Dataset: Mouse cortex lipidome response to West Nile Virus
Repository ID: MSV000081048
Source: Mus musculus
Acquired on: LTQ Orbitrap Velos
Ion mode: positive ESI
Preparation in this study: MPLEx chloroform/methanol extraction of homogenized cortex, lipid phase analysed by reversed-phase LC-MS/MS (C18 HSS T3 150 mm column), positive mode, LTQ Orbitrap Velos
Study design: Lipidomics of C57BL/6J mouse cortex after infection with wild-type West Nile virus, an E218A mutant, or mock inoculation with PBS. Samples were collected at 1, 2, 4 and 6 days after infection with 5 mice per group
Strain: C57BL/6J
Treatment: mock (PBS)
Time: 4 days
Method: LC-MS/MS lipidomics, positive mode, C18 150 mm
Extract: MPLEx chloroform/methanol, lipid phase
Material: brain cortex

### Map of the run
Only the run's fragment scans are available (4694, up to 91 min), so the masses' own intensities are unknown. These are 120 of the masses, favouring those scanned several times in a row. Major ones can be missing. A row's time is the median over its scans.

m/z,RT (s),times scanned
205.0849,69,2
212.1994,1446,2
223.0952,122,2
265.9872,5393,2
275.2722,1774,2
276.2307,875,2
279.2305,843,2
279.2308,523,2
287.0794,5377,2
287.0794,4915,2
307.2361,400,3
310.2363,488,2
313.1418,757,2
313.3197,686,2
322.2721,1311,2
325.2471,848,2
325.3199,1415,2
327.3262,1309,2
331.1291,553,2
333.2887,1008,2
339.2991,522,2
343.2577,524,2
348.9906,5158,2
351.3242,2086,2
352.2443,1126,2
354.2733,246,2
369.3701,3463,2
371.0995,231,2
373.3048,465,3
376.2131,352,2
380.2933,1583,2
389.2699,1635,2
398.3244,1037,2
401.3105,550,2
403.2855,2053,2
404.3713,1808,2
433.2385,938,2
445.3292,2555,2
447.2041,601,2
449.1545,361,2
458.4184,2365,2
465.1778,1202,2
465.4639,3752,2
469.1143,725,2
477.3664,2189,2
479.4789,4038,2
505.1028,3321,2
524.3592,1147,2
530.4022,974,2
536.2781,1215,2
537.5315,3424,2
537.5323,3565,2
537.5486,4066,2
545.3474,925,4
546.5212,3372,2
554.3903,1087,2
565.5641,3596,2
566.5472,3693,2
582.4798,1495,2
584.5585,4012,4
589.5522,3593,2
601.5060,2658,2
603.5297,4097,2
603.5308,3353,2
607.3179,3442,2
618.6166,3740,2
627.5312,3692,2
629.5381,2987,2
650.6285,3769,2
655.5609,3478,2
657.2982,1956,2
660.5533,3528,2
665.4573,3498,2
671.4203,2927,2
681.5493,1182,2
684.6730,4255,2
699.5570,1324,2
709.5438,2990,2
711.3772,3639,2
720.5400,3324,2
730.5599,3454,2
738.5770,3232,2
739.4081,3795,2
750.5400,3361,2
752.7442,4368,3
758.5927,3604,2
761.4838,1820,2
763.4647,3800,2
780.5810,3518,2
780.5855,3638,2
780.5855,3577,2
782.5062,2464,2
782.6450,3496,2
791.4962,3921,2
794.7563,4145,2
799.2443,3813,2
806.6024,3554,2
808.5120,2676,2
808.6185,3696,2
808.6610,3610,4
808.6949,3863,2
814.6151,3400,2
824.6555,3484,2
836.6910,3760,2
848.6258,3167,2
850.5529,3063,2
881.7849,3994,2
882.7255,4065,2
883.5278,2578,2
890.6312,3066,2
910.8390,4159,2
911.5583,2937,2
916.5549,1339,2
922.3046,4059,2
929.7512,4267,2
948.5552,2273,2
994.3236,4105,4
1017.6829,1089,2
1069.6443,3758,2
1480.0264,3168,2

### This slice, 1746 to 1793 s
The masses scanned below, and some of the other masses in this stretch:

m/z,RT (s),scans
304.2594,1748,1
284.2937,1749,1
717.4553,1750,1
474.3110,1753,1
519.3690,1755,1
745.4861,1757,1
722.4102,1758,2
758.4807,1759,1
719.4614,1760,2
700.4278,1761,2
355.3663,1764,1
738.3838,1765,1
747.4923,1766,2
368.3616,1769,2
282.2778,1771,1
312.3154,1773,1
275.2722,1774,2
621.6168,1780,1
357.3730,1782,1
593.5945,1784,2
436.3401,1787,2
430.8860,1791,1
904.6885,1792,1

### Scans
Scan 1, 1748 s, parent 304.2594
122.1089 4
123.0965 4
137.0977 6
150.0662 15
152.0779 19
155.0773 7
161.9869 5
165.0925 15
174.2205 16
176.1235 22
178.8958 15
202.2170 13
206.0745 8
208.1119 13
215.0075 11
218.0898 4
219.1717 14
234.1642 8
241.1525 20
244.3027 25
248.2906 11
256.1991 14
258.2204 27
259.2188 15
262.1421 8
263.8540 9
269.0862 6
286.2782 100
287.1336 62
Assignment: Composition C18H35NNaO+; not identified further. This ion alone may not settle the call.

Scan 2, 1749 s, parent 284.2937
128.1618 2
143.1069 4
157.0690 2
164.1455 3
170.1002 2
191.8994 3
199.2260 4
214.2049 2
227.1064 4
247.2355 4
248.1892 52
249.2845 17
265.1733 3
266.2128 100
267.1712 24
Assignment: Ion formula probably C18H38NO+. Much of the strong signal is not assigned to this ion.

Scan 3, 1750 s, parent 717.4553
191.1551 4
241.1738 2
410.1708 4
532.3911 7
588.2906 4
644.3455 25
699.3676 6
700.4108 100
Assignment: Ion formula probably C42H61N4O6+. A better scan would help confirm this. Much of the strong signal is not assigned to this ion.

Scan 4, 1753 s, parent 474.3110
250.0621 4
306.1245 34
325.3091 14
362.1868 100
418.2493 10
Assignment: Ion formula probably C28H45NO3P+. Class: Benzene and substituted derivatives. A better scan would help confirm this.
Peak formulas, by exact mass: 418.2493 C24H37NO3P+ | 362.1868 C20H29NO3P+ | 306.1245 C16H21NO3P+
Structure candidates for C28H44NO3P [M+H]+, most likely first: 11% CC(C)(C)c1ccc(OP(N)(=O)Oc2ccc(C(C)(C)C)cc2C(C)(C)C)c(C(C)(C)C)c1 (in silico) | 89% something else

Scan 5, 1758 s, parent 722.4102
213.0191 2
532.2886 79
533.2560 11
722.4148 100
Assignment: Tentatively Antioxidant TH-1790, Cc1cc(C(C)(C)C)c(O)c(C)c1Cn1c(=O)n(Cc2c(C)cc(C(C)(C)C)c(O)c2C)c(=O)n(Cc2c(C)cc(C(C)(C)C)c(O)c2C)c1=O (C42H57N3O6, [M+Na]+). Class: Benzene and substituted derivatives. A better scan would help confirm this.
Peak formulas, by exact mass: 722.4148 C42H57N3NaO6+ (precursor) | 532.2886 C30H41N2NaO5+•
Structure candidates for C42H57N3O6 [M+Na]+, most likely first: 53% Antioxidant TH-1790, Cc1cc(C(C)(C)C)c(O)c(C)c1Cn1c(=O)n(Cc2c(C)cc(C(C)(C)C)c(O)c2C)c(=O)n(Cc2c(C)cc(C(C)(C)C)c(O)c2C)c1=O | 3% CCc1cc(Cn2c(=O)n(Cc3cc(CC)c(O)c(C(C)(C)C)c3)c(=O)n(Cc3cc(CC)c(O)c(C(C)(C)C)c3)c2=O)cc(C(C)(C)C)c1O | 3% CC(C)c1cc(Cn2c(=O)n(Cc3cc(C(C)C)c(O)c(C(C)C)c3)c(=O)n(Cc3cc(C(C)C)c(O)c(C(C)C)c3)c2=O)cc(C(C)C)c1O | 41% something else

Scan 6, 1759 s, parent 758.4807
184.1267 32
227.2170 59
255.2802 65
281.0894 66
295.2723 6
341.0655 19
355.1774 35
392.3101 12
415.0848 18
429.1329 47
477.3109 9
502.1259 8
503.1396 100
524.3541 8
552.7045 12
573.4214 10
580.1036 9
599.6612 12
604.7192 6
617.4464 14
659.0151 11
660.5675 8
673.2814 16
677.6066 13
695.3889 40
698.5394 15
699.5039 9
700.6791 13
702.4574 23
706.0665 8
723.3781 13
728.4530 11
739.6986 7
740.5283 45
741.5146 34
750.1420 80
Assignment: Ion formula probably C44H64N5O6+. This ion alone may not settle the call. Much of the strong signal is not assigned to this ion.

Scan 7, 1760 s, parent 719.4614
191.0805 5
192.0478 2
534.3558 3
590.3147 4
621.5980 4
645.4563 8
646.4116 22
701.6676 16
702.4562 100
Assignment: Ion formula probably C42H61N4O6+. What was isolated is the M+2 isotope of that ion.

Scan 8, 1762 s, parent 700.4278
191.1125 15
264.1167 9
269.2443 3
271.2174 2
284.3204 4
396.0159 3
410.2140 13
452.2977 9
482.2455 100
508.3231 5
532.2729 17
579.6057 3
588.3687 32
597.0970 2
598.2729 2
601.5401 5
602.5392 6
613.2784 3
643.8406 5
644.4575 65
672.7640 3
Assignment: Appears at about the same time as scan 5, and the two masses fit one molecule, C42H57N3O6, as [M+Na]+ there and [M+H]+ here. Tentatively Antioxidant TH-1790, Cc1cc(C(C)(C)C)c(O)c(C)c1Cn1c(=O)n(Cc2c(C)cc(C(C)(C)C)c(O)c2C)c(=O)n(Cc2c(C)cc(C(C)(C)C)c(O)c2C)c1=O (C42H57N3O6, [M+H]+). Class: Benzene and substituted derivatives. This ion alone may not settle the call.
Peak formulas, by exact mass: 482.2455 C32H34O4+• | 452.2977 C25H42NO6+

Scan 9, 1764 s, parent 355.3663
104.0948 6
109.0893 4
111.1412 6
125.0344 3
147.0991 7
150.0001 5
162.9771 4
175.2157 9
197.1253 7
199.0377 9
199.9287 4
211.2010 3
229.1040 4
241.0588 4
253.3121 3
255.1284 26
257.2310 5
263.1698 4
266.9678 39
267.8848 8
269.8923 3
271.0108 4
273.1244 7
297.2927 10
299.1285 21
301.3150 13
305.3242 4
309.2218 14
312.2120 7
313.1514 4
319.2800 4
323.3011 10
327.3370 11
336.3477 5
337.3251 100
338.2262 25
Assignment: Reads as siloxane background ion. A better scan would help confirm this.

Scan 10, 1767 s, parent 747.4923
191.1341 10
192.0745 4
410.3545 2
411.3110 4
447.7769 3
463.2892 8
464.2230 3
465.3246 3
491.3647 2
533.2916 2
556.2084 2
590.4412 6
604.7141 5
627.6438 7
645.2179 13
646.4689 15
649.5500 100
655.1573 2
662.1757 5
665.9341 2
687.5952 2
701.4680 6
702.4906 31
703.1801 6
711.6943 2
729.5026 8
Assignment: Ion formula probably C41H73NaO8P+. A better scan would help confirm this.

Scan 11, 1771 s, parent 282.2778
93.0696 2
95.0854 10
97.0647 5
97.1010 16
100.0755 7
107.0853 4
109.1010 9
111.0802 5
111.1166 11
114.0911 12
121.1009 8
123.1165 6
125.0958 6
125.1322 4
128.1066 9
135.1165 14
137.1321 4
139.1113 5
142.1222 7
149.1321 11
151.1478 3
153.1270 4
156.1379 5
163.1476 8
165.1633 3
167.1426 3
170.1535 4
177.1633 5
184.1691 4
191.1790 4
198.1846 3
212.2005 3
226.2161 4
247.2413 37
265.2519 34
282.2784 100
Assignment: Tentatively the lipid FA 18:1 amide (C18H35NO, [M+H]+).
Peak formulas, by exact mass: 282.2784 C18H36NO+ (precursor) | 265.2519 C18H33O+ | 247.2413 C18H31+ | 226.2161 C14H28NO+ | 212.2005 C13H26NO+ | 198.1846 C12H24NO+ | 184.1691 C11H22NO+ | 170.1535 C10H20NO+ | 167.1426 C11H19O+ | 165.1633 C12H21+ | 156.1379 C9H18NO+ | 153.1270 C10H17O+ | 151.1478 C11H19+ | 149.1321 C11H17+ | 142.1222 C8H16NO+ | 139.1113 C9H15O+ | 137.1321 C10H17+ | 135.1165 C10H15+ | 128.1066 C7H14NO+ | 125.1322 C9H17+ | 125.0958 C8H13O+ | 123.1165 C9H15+ | 121.1009 C9H13+ | 114.0911 C6H12NO+ | 111.1166 C8H15+ | 111.0802 C7H11O+ | 109.1010 C8H13+ | 107.0853 C8H11+ | 100.0755 C5H10NO+ | 97.1010 C7H13+ | 97.0647 C6H9O+ | 95.0854 C7H11+ | 93.0696 C7H9+

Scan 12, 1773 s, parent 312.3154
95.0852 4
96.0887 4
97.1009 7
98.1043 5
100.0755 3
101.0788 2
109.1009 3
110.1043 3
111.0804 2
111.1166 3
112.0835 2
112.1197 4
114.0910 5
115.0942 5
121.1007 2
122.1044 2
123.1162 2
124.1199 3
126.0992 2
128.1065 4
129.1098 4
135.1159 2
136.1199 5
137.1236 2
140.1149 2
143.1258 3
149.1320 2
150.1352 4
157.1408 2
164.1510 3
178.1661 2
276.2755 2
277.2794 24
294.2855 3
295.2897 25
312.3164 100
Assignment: Precursor loses NH3 to 295.2897, H2O + NH3 to 277.2794. Low-mass fragments fit 111.1166 C8H15+, 111.0804 C7H11O+, 109.1009 C8H13+, 100.0755 C5H10NO+, 97.1009 C7H13+, 95.0852 C7H11+.

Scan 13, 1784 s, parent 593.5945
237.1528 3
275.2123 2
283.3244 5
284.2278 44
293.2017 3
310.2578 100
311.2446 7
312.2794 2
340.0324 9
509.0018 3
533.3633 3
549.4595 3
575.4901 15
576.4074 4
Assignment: Ion formula probably C38H77N2O2+. A better scan would help confirm this. Much of the strong signal is not assigned to this ion.

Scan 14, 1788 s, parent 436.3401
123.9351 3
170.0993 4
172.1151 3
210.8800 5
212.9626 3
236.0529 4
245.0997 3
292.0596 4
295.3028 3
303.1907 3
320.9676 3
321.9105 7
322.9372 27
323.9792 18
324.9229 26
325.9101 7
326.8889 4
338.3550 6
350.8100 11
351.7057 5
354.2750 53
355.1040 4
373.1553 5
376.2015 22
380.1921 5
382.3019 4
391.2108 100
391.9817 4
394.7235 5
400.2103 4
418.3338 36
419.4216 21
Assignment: Ion formula probably C26H46NO4+. Much of the strong signal is not assigned to this ion.

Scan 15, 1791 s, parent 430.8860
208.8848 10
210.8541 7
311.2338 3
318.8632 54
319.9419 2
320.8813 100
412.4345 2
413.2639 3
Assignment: Reads as inorganic or metal-containing ion. A better scan would help confirm this.

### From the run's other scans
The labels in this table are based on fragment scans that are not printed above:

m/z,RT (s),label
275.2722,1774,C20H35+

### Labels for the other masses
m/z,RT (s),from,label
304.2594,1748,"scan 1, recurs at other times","probably C18H35NNaO+ (perhaps background, or a peak's tail)"
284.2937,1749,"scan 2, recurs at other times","tentatively C18H38NO+ (the spectrum may be mixed) (perhaps background, or a peak's tail)"
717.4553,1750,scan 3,tentatively C42H61N4O6+ (the spectrum may be mixed)
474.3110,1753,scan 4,tentatively C28H45NO3P+
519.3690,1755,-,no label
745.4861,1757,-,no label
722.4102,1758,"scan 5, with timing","probably [M+Na]+ of the molecule that gives 700.4278 (tentatively Antioxidant TH-1790), usually a lab contaminant"
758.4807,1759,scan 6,tentatively C44H64N5O6+ (the spectrum may be mixed)
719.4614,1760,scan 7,perhaps an isotope peak of C42H61N4O6+
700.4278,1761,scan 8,"tentatively Antioxidant TH-1790, C42H57N3O6 [M+H]+, usually a lab contaminant"
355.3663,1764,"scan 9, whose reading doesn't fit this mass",no label
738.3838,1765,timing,"probably [M+K]+ of the molecule that gives 700.4278 (tentatively Antioxidant TH-1790), usually a lab contaminant"
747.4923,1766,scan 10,tentatively C41H73NaO8P+
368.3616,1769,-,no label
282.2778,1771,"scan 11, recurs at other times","tentatively FA 18:1 amide, C18H35NO [M+H]+, usually a lab contaminant (perhaps background, or a peak's tail)"
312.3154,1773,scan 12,no label
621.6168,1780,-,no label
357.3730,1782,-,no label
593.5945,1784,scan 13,tentatively C38H77N2O2+ (the spectrum may be mixed)
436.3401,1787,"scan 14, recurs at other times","tentatively C26H46NO4+ (the spectrum may be mixed) (perhaps background, or a peak's tail)"
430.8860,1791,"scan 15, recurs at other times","probably an inorganic or metal-containing ion (perhaps background, or a peak's tail)"
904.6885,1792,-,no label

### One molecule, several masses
- At 1761 s, 3 masses probably come from one molecule, tentatively Antioxidant TH-1790 (C42H57N3O6), usually a lab contaminant: 700.4278 [M+H]+, 722.4102 [M+Na]+ and 738.3838 [M+K]+.